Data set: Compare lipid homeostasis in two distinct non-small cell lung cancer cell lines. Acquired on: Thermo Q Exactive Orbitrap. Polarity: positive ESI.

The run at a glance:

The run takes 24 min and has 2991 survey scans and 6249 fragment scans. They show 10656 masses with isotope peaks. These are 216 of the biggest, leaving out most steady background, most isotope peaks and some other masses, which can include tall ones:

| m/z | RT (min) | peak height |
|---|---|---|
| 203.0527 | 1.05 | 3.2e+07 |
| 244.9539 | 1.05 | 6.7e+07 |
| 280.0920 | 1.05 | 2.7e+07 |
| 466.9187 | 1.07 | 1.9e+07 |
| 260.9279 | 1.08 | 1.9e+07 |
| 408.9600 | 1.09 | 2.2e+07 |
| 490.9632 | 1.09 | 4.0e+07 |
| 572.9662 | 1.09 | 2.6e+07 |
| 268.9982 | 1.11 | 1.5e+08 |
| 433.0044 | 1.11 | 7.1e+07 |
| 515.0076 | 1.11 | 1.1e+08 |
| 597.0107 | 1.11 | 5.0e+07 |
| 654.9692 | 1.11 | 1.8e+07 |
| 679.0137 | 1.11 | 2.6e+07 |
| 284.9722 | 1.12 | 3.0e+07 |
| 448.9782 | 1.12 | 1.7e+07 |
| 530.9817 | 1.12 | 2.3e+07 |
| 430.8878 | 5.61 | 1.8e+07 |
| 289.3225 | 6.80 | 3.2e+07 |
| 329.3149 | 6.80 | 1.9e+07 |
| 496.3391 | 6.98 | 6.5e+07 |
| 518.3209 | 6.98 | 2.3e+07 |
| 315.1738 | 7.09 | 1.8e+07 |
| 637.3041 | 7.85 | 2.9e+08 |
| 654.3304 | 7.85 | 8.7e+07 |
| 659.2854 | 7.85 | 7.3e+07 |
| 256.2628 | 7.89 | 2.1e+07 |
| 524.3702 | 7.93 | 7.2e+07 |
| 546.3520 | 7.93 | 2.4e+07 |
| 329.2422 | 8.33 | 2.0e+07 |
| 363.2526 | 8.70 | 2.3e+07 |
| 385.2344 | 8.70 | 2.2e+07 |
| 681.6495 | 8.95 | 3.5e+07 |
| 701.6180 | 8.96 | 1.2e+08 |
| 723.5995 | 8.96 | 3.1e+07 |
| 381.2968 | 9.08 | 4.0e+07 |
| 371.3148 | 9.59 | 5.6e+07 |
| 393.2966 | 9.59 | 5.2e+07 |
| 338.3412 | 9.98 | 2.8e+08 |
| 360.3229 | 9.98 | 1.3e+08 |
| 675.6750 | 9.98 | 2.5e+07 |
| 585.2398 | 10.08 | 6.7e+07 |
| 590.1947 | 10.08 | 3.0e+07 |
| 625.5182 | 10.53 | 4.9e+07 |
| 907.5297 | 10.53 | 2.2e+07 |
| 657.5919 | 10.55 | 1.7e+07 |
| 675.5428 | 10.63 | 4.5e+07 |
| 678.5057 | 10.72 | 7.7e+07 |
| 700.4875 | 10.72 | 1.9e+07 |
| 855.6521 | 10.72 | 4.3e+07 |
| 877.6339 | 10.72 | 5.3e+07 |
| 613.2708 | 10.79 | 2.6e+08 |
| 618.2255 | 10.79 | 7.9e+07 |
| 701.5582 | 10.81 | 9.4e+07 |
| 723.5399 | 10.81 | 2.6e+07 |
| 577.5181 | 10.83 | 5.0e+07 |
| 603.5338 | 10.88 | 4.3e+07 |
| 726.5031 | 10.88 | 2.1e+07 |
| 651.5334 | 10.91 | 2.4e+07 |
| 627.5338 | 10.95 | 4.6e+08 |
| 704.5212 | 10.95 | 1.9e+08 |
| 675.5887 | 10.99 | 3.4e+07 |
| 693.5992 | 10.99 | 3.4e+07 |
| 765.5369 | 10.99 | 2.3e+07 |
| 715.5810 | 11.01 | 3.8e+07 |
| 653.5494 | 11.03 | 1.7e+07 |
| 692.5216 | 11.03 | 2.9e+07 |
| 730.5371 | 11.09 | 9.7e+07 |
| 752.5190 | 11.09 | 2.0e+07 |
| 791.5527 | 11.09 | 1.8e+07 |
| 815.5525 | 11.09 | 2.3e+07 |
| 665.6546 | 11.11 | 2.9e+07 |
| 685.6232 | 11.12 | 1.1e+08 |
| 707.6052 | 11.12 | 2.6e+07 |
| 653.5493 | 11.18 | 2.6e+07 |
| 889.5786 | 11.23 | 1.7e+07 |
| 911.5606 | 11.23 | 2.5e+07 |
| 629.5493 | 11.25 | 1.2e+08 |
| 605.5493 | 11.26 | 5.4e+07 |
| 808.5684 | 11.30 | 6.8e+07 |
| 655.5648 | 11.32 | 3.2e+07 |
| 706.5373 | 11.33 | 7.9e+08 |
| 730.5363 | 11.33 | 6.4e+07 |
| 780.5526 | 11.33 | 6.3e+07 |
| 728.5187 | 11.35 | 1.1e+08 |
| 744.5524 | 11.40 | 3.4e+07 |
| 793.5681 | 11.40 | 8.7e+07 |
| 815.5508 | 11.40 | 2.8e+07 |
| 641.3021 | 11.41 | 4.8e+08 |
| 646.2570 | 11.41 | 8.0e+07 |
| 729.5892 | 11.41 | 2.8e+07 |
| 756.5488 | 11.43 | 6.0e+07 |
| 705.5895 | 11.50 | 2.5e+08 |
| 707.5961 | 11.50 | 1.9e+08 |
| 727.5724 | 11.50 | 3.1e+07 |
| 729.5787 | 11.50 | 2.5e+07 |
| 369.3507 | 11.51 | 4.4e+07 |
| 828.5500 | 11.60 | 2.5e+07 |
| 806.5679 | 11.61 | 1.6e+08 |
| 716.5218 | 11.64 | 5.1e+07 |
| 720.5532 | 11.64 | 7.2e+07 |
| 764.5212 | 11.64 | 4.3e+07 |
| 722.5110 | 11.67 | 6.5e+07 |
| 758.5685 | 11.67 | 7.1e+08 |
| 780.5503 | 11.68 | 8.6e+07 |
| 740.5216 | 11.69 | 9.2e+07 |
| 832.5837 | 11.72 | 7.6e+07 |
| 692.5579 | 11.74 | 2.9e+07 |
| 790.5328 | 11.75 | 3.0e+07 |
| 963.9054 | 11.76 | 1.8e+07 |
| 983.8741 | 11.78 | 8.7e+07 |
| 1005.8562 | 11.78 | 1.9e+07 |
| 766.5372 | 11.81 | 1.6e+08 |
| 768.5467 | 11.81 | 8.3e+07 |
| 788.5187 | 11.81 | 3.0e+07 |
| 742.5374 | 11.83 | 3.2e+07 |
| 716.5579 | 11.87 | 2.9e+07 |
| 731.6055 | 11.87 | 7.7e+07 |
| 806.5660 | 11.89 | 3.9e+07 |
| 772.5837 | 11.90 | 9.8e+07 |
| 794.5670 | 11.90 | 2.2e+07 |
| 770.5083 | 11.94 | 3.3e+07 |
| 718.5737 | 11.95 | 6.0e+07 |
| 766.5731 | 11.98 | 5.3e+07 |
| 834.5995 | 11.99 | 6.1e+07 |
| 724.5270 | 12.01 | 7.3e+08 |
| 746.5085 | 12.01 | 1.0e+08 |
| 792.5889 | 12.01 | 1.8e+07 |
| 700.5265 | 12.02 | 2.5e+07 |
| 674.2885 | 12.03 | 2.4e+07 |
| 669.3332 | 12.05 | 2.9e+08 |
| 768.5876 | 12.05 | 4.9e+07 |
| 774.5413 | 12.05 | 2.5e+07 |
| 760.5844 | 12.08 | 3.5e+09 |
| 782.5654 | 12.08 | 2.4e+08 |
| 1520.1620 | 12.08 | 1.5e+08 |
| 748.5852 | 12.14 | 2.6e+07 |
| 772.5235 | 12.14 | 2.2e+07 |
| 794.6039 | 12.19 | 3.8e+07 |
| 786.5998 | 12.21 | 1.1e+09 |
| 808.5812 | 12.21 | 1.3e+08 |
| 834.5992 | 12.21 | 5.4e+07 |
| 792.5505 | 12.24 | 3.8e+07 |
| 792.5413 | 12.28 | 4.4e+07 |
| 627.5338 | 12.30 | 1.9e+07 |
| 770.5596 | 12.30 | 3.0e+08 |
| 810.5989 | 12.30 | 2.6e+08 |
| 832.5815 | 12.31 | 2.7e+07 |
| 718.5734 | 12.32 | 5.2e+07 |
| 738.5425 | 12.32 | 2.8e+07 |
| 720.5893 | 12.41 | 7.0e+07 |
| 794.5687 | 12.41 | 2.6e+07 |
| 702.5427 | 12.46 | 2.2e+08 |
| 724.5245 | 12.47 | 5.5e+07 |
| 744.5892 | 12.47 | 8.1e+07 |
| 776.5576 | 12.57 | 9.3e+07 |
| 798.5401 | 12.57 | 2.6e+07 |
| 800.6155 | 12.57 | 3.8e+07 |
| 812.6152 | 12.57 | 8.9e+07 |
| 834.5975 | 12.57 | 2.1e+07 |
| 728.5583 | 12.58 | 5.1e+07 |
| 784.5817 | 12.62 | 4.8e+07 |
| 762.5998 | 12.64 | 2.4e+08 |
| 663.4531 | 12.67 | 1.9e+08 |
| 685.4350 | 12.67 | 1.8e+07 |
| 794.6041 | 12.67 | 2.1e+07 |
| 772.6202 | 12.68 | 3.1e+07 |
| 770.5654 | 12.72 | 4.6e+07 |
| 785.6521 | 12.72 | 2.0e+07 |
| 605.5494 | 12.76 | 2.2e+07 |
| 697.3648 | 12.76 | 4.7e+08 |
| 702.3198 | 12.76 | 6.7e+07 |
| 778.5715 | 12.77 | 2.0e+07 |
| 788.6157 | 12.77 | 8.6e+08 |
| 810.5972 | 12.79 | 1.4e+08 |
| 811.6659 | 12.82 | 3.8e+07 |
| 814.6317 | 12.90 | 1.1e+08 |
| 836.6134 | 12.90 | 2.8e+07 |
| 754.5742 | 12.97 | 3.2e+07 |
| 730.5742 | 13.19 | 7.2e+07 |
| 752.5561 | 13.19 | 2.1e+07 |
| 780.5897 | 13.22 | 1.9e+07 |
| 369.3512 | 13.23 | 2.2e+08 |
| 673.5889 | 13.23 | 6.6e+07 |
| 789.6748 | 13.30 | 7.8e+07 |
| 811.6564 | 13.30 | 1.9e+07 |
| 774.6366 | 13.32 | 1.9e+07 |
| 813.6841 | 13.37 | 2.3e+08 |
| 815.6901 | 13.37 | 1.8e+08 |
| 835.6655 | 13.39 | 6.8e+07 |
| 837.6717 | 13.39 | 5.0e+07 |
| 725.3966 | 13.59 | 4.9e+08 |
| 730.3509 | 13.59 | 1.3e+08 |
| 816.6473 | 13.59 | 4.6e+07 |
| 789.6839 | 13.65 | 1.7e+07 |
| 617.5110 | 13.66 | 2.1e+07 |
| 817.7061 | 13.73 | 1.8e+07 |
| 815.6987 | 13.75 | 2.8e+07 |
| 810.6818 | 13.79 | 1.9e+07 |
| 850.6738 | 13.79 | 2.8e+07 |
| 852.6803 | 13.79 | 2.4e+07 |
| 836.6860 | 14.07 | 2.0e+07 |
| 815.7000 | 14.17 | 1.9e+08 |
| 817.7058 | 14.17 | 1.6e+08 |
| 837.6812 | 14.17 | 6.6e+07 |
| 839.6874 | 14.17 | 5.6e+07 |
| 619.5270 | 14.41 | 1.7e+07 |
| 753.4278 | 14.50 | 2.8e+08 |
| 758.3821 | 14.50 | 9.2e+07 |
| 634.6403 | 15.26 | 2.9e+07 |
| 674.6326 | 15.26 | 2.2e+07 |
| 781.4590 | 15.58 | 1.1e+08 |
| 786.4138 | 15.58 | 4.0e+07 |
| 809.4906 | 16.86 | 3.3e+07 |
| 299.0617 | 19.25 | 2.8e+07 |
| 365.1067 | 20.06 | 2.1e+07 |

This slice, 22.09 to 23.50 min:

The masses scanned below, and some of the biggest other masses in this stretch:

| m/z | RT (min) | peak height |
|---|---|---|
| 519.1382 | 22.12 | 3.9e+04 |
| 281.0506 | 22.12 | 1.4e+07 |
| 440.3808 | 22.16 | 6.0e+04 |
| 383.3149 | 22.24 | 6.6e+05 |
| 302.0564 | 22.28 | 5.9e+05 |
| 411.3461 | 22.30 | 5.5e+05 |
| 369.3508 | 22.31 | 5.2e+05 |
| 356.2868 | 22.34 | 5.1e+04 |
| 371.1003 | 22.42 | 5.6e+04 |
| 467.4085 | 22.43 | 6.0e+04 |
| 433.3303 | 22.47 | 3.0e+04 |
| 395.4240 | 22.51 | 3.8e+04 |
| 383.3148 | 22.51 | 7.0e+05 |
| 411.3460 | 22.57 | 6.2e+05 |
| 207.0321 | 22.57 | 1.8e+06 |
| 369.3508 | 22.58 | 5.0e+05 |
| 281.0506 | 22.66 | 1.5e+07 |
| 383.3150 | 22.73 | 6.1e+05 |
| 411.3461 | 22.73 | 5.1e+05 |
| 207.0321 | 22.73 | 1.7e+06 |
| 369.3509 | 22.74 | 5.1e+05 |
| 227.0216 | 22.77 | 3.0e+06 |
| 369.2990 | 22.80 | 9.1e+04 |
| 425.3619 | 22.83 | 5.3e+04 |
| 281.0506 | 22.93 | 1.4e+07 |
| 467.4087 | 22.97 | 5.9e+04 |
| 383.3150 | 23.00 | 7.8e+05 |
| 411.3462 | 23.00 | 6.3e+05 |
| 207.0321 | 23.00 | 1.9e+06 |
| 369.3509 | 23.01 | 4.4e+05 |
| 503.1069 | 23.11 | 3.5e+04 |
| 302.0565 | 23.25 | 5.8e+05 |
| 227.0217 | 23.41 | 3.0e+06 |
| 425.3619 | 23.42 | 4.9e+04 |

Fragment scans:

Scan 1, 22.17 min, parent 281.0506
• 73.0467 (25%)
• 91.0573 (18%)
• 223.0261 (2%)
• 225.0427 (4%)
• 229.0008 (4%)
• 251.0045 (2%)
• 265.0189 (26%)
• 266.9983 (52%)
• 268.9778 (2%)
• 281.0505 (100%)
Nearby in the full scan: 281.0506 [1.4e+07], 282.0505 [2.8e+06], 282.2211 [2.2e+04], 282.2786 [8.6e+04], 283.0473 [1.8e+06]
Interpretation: Reads as siloxane background ion.

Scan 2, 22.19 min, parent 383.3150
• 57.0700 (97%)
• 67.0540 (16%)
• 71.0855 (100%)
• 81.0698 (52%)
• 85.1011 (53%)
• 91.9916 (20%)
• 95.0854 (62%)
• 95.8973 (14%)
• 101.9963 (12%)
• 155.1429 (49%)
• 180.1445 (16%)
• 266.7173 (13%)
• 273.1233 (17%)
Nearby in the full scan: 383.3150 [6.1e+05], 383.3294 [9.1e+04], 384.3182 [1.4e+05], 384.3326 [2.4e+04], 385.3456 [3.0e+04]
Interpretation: Tentative composition C23H43O4+.
Assigned peaks: 57.0700: C4H9+ | 67.0540: C5H7+ | 71.0855: C5H11+ | 81.0698: C6H9+ | 85.1011: C6H13+ | 95.0854: C7H11+ | 155.1429: C10H19O+

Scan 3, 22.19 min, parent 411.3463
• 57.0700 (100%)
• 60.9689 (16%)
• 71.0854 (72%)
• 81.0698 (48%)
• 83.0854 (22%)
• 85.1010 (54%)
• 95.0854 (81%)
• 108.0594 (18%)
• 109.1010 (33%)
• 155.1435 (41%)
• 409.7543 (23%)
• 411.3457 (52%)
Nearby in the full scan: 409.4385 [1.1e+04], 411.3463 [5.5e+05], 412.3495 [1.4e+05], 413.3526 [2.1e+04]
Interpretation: Tentative composition C25H47O4+.
Assigned peaks: 57.0700: C4H9+ | 71.0854: C5H11+ | 81.0698: C6H9+ | 83.0854: C6H11+ | 85.1010: C6H13+ | 95.0854: C7H11+ | 109.1010: C8H13+ | 155.1435: C10H19O+ | 411.3457: C25H47O4+ (precursor)

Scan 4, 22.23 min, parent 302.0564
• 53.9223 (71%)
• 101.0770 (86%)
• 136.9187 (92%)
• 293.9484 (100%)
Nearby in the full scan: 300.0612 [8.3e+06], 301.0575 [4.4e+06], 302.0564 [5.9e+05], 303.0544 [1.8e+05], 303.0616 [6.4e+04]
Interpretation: Reads as inorganic or metal-containing ion.

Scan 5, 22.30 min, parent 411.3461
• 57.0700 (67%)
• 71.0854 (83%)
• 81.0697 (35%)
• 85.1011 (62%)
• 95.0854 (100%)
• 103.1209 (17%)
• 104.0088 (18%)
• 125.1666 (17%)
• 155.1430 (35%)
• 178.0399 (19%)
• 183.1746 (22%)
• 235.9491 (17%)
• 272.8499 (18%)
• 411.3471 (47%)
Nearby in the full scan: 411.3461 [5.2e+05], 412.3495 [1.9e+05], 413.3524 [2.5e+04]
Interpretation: Tentative composition C25H47O4+.
Assigned peaks: 57.0700: C4H9+ | 71.0854: C5H11+ | 81.0697: C6H9+ | 85.1011: C6H13+ | 95.0854: C7H11+ | 155.1430: C10H19O+ | 183.1746: C12H23O+ | 411.3471: C25H47O4+ (precursor)

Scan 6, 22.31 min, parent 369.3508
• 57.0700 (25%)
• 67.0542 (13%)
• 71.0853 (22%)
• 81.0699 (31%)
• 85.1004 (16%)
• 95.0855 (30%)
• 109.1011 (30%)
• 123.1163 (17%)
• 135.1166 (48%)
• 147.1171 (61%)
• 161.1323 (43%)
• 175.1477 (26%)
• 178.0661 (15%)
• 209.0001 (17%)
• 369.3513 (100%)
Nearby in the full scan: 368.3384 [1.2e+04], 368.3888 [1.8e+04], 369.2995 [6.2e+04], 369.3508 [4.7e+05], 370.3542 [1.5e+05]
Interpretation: Tentatively 5-beta-cholestan-3-beta,6-beta-diol, CC(C)CCCC(C)C1CCC2C3CC(O)C4CC(O)CCC4(C)C3CCC12C or a related isomer (C27H48O2, [M+H-2H2O]+). Likely class: Steroids and steroid derivatives.
Assigned peaks: 57.0700: C4H9+ | 67.0542: C5H7+ | 71.0853: C5H11+ | 81.0699: C6H9+ | 85.1004: C6H13+ | 95.0855: C7H11+ | 109.1011: C8H13+ | 123.1163: C9H15+ | 135.1166: C10H15+ | 147.1171: C11H15+ | 161.1323: C12H17+ | 175.1477: C13H19+ (loss of C14H26) | 369.3513: C27H45+ (precursor)

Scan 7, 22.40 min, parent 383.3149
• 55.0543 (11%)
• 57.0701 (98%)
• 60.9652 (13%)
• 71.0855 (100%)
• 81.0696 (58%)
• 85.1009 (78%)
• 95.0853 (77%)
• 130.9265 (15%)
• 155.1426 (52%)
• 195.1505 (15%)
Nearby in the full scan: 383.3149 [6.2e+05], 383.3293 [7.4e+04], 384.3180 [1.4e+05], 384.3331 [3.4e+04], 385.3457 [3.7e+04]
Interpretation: Tentative composition C23H43O4+.
Assigned peaks: 55.0543: C4H7+ | 57.0701: C4H9+ | 71.0855: C5H11+ | 81.0696: C6H9+ | 85.1009: C6H13+ | 95.0853: C7H11+ | 155.1426: C10H19O+

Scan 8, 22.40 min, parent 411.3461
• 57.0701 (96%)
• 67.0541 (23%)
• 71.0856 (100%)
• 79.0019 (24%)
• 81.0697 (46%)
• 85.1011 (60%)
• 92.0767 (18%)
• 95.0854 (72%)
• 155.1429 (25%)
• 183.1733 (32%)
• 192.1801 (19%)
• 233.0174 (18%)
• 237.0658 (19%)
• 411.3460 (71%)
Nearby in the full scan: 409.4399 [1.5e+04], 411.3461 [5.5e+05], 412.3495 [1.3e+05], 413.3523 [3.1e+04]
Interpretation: Tentative composition C25H47O4+.
Assigned peaks: 57.0701: C4H9+ | 67.0541: C5H7+ | 71.0856: C5H11+ | 81.0697: C6H9+ | 85.1011: C6H13+ | 95.0854: C7H11+ | 155.1429: C10H19O+ | 183.1733: C12H23O+ | 411.3460: C25H47O4+ (precursor)

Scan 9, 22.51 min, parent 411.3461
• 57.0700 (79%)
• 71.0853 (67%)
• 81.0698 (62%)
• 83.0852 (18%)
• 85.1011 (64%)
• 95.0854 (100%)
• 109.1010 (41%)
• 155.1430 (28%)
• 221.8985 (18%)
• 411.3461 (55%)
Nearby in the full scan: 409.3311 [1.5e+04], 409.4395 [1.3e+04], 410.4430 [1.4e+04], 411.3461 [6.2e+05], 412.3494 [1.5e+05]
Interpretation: Tentative composition C25H47O4+.
Assigned peaks: 57.0700: C4H9+ | 71.0853: C5H11+ | 81.0698: C6H9+ | 83.0852: C6H11+ | 85.1011: C6H13+ | 95.0854: C7H11+ | 109.1010: C8H13+ | 155.1430: C10H19O+ | 411.3461: C25H47O4+ (precursor)

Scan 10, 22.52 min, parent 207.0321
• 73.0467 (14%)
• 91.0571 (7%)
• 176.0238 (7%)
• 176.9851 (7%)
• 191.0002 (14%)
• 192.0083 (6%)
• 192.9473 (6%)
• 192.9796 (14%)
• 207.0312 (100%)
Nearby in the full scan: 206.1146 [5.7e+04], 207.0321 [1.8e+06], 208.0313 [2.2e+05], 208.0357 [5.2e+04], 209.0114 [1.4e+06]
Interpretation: Reads as metal adduct ion.

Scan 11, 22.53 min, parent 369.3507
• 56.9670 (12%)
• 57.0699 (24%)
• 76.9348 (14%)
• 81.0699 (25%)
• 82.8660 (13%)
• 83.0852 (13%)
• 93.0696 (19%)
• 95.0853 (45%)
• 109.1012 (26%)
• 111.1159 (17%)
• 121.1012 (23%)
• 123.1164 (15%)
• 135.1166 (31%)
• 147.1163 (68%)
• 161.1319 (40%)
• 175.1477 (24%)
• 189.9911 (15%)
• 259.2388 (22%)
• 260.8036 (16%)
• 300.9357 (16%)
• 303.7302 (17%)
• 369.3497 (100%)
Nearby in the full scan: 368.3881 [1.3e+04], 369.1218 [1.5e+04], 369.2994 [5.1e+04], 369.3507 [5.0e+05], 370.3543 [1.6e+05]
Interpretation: Tentatively 5-beta-cholestan-3-beta,6-beta-diol, CC(C)CCCC(C)C1CCC2C3CC(O)C4CC(O)CCC4(C)C3CCC12C or a related isomer (C27H48O2, [M+H-2H2O]+).
Assigned peaks: 57.0699: C4H9+ | 81.0699: C6H9+ | 83.0852: C6H11+ | 93.0696: C7H9+ | 95.0853: C7H11+ | 109.1012: C8H13+ | 111.1159: C8H15+ | 121.1012: C9H13+ | 123.1164: C9H15+ | 135.1166: C10H15+ | 147.1163: C11H15+ | 161.1319: C12H17+ | 175.1477: C13H19+ (loss of C14H26) | 369.3497: C27H45+ (precursor)

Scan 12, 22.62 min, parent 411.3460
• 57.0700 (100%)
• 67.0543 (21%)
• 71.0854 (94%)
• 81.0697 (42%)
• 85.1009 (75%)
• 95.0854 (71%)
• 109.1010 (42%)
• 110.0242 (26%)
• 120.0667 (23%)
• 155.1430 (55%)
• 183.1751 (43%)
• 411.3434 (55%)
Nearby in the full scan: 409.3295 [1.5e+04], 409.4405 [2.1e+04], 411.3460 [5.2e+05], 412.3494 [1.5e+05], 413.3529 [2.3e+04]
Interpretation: Candidate ion formulas, none certain: C25H47O4+ 0.88. The first would be C25H46O4 as [M+H]+. Under C25H47O4+: assigned product ions: 155.1430 C10H19O+, 109.1010 C8H13+, 95.0854 C7H11+, 85.1009 C6H13+, 81.0697 C6H9+, 71.0854 C5H11+, 67.0543 C5H7+, 57.0700 C4H9+. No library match.

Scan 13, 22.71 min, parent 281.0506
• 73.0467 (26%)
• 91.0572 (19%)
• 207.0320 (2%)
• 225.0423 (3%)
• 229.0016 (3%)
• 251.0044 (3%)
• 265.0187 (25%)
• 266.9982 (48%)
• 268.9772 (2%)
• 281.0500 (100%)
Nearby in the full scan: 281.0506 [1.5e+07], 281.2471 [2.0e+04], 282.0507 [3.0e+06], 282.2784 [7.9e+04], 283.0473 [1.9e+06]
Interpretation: Reads as siloxane background ion.

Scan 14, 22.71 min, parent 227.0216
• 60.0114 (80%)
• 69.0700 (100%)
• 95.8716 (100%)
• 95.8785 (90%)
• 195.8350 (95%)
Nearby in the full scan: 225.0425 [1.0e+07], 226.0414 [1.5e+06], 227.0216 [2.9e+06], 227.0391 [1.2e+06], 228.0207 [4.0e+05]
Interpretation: Reads as inorganic or metal-containing ion.

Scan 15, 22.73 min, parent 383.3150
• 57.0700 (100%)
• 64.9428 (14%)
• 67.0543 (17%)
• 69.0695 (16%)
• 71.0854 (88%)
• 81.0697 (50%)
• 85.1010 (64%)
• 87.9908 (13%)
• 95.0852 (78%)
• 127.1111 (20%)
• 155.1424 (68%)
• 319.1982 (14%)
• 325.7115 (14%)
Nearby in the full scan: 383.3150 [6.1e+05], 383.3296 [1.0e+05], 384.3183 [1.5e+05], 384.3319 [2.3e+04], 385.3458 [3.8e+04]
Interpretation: Tentative composition C23H43O4+.
Assigned peaks: 57.0700: C4H9+ | 67.0543: C5H7+ | 69.0695: C5H9+ | 71.0854: C5H11+ | 81.0697: C6H9+ | 85.1010: C6H13+ | 95.0852: C7H11+ | 127.1111: C8H15O+ | 155.1424: C10H19O+

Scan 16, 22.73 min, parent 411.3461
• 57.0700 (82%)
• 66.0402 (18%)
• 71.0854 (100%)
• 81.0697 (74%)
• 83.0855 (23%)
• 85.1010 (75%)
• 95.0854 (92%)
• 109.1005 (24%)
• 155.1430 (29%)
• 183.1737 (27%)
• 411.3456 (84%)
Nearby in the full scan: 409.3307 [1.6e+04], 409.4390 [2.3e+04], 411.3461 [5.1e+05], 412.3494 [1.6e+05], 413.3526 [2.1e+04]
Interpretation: Tentative composition C25H47O4+.
Assigned peaks: 57.0700: C4H9+ | 71.0854: C5H11+ | 81.0697: C6H9+ | 83.0855: C6H11+ | 85.1010: C6H13+ | 95.0854: C7H11+ | 109.1005: C8H13+ | 155.1430: C10H19O+ | 183.1737: C12H23O+ | 411.3456: C25H47O4+ (precursor)

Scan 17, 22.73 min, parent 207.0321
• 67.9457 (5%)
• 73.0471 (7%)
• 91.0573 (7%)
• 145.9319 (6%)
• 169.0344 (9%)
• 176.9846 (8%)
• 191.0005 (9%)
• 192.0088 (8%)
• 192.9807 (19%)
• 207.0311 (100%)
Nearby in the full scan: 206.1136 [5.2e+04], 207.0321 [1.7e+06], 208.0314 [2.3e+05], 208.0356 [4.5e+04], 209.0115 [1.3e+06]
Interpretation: Reads as metal adduct ion.

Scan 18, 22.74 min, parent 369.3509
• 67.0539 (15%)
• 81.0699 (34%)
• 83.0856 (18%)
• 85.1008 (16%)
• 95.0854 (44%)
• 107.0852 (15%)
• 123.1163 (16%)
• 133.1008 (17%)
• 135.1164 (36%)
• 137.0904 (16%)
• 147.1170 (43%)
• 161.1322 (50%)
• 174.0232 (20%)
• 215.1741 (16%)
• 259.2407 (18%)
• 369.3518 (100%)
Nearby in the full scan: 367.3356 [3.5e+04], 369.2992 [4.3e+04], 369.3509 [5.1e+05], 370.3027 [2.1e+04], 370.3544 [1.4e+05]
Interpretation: Tentatively 5-beta-cholestan-3-beta,6-beta-diol, CC(C)CCCC(C)C1CCC2C3CC(O)C4CC(O)CCC4(C)C3CCC12C or a related isomer (C27H48O2, [M+H-2H2O]+).
Assigned peaks: 67.0539: C5H7+ | 81.0699: C6H9+ | 83.0856: C6H11+ | 85.1008: C6H13+ | 95.0854: C7H11+ | 107.0852: C8H11+ | 123.1163: C9H15+ | 133.1008: C10H13+ | 135.1164: C10H15+ | 147.1170: C11H15+ | 161.1322: C12H17+ | 259.2407: C19H31+ (loss of C8H14) | 369.3518: C27H45+ (precursor)

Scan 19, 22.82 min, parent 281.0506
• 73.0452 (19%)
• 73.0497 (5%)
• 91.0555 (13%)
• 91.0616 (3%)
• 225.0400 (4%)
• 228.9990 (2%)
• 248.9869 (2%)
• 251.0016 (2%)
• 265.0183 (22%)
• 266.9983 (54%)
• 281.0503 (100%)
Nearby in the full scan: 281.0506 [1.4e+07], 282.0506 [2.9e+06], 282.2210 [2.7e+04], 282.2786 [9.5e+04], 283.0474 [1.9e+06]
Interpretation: Reads as siloxane background ion.

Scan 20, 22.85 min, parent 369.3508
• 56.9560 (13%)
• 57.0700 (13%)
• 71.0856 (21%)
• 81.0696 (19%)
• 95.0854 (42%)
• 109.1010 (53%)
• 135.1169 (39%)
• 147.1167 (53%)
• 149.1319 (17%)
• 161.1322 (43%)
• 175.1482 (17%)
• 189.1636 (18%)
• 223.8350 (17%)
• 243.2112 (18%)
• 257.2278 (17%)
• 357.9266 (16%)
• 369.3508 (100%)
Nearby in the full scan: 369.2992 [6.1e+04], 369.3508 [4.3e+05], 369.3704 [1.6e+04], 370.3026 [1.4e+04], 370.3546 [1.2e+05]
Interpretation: Tentatively 5-beta-cholestan-3-beta,6-beta-diol, CC(C)CCCC(C)C1CCC2C3CC(O)C4CC(O)CCC4(C)C3CCC12C or a related isomer (C27H48O2, [M+H-2H2O]+).
Assigned peaks: 57.0700: C4H9+ | 71.0856: C5H11+ | 81.0696: C6H9+ | 95.0854: C7H11+ | 109.1010: C8H13+ | 135.1169: C10H15+ | 147.1167: C11H15+ | 149.1319: C11H17+ | 161.1322: C12H17+ | 175.1482: C13H19+ (loss of C14H26) | 189.1636: C14H21+ (loss of C13H24) | 243.2112: C18H27+ (loss of C9H18) | 369.3508: C27H45+ (precursor)

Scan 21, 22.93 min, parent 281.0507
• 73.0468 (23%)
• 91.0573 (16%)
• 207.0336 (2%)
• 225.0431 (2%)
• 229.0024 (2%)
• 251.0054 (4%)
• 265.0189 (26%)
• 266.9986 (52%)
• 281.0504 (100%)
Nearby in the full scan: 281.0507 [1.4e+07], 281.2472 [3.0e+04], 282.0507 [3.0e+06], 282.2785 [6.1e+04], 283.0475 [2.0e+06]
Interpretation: Reads as siloxane background ion.

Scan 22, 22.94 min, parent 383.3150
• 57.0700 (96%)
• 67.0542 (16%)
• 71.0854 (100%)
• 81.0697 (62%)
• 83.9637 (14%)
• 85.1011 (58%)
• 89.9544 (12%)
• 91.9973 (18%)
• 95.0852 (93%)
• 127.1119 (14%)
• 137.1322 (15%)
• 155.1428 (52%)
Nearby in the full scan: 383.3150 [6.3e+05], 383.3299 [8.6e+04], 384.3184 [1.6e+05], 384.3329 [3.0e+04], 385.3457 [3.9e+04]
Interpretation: Tentative composition C23H43O4+.
Assigned peaks: 57.0700: C4H9+ | 67.0542: C5H7+ | 71.0854: C5H11+ | 81.0697: C6H9+ | 85.1011: C6H13+ | 95.0852: C7H11+ | 127.1119: C8H15O+ | 137.1322: C10H17+ | 155.1428: C10H19O+

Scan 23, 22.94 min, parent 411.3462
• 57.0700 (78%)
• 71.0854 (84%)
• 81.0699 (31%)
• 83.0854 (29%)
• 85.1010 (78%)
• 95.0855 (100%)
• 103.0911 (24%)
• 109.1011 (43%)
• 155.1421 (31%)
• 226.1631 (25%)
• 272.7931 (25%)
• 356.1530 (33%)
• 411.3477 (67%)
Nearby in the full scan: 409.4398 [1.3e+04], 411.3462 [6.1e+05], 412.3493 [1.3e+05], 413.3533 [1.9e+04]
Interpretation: Tentative composition C25H47O4+.
Assigned peaks: 57.0700: C4H9+ | 71.0854: C5H11+ | 81.0699: C6H9+ | 83.0854: C6H11+ | 85.1010: C6H13+ | 95.0855: C7H11+ | 109.1011: C8H13+ | 155.1421: C10H19O+ | 411.3477: C25H47O4+ (precursor)

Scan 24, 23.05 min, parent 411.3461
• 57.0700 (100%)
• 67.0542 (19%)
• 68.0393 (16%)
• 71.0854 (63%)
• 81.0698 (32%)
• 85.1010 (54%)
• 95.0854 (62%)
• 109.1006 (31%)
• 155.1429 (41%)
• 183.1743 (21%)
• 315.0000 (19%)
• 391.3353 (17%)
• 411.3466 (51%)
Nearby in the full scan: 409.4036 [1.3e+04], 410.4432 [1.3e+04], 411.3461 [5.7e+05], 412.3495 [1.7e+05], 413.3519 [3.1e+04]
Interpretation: Tentative composition C25H47O4+.
Assigned peaks: 57.0700: C4H9+ | 67.0542: C5H7+ | 71.0854: C5H11+ | 81.0698: C6H9+ | 85.1010: C6H13+ | 95.0854: C7H11+ | 109.1006: C8H13+ | 155.1429: C10H19O+ | 183.1743: C12H23O+ | 411.3466: C25H47O4+ (precursor)

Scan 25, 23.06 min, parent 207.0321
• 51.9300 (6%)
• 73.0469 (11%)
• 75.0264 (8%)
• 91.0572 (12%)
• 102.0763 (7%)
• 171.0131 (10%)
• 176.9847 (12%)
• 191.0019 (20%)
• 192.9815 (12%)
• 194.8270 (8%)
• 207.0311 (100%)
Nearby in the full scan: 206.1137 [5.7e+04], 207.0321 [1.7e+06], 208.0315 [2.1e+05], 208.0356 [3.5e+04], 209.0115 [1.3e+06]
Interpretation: Reads as metal adduct ion.

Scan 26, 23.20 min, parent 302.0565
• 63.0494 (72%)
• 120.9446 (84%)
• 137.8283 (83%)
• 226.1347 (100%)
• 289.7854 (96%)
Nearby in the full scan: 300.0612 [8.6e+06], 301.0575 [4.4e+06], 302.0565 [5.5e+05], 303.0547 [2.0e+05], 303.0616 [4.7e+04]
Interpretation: Reads as inorganic or metal-containing ion.

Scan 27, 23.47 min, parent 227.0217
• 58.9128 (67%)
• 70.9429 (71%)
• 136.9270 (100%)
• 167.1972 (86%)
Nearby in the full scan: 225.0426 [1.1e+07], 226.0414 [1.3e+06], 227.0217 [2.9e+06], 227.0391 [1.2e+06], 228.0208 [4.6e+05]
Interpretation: Reads as inorganic or metal-containing ion.

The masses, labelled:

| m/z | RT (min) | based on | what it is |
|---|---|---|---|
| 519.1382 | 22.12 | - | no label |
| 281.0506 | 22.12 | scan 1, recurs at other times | probably a siloxane background ion (perhaps background, or a peak's tail) |
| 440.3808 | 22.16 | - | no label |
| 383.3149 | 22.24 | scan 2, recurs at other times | tentatively C23H43O4+ (perhaps background, or a peak's tail) |
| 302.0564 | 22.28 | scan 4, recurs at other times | probably an inorganic or metal-containing ion (perhaps background, or a peak's tail) |
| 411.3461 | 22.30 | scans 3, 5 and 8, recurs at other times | tentatively C25H47O4+ (perhaps background, or a peak's tail) |
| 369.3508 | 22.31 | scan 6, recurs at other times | tentatively 5-beta-cholestan-3-beta,6-beta-diol or an isomer, C27H48O2 [M+H-2H2O]+ (perhaps background, or a peak's tail) |
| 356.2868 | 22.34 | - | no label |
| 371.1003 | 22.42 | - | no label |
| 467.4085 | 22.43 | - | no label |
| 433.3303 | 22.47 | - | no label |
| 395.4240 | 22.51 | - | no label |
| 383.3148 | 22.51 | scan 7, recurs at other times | tentatively C23H43O4+ (perhaps background, or a peak's tail) |
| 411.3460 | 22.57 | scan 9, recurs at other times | tentatively C25H47O4+ (perhaps background, or a peak's tail) |
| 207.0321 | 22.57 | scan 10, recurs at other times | probably a metal adduct ion (perhaps background, or a peak's tail) |
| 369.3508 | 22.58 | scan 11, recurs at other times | tentatively 5-beta-cholestan-3-beta,6-beta-diol or an isomer, C27H48O2 [M+H-2H2O]+ (perhaps background, or a peak's tail) |
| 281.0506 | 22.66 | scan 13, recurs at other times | probably a siloxane background ion (perhaps background, or a peak's tail) |
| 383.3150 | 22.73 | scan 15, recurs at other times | tentatively C23H43O4+ (perhaps background, or a peak's tail) |
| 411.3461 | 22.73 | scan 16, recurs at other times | tentatively C25H47O4+ (perhaps background, or a peak's tail) |
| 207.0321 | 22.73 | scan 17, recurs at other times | probably a metal adduct ion (perhaps background, or a peak's tail) |
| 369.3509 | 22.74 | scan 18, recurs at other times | tentatively 5-beta-cholestan-3-beta,6-beta-diol or an isomer, C27H48O2 [M+H-2H2O]+ (perhaps background, or a peak's tail) |
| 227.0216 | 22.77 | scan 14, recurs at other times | probably an inorganic or metal-containing ion (perhaps background, or a peak's tail) |
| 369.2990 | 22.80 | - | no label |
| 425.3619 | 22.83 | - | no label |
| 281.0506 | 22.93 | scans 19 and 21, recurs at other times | probably a siloxane background ion (perhaps background, or a peak's tail) |
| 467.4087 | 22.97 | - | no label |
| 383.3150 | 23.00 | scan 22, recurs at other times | tentatively C23H43O4+ (perhaps background, or a peak's tail) |
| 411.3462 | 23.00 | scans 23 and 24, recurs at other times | tentatively C25H47O4+ (perhaps background, or a peak's tail) |
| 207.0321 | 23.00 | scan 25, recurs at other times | probably a metal adduct ion (perhaps background, or a peak's tail) |
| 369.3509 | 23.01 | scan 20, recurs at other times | tentatively 5-beta-cholestan-3-beta,6-beta-diol or an isomer, C27H48O2 [M+H-2H2O]+ (perhaps background, or a peak's tail) |
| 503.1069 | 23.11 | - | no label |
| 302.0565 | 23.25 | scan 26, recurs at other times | probably an inorganic or metal-containing ion (perhaps background, or a peak's tail) |
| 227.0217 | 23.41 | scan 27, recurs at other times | probably an inorganic or metal-containing ion (perhaps background, or a peak's tail) |
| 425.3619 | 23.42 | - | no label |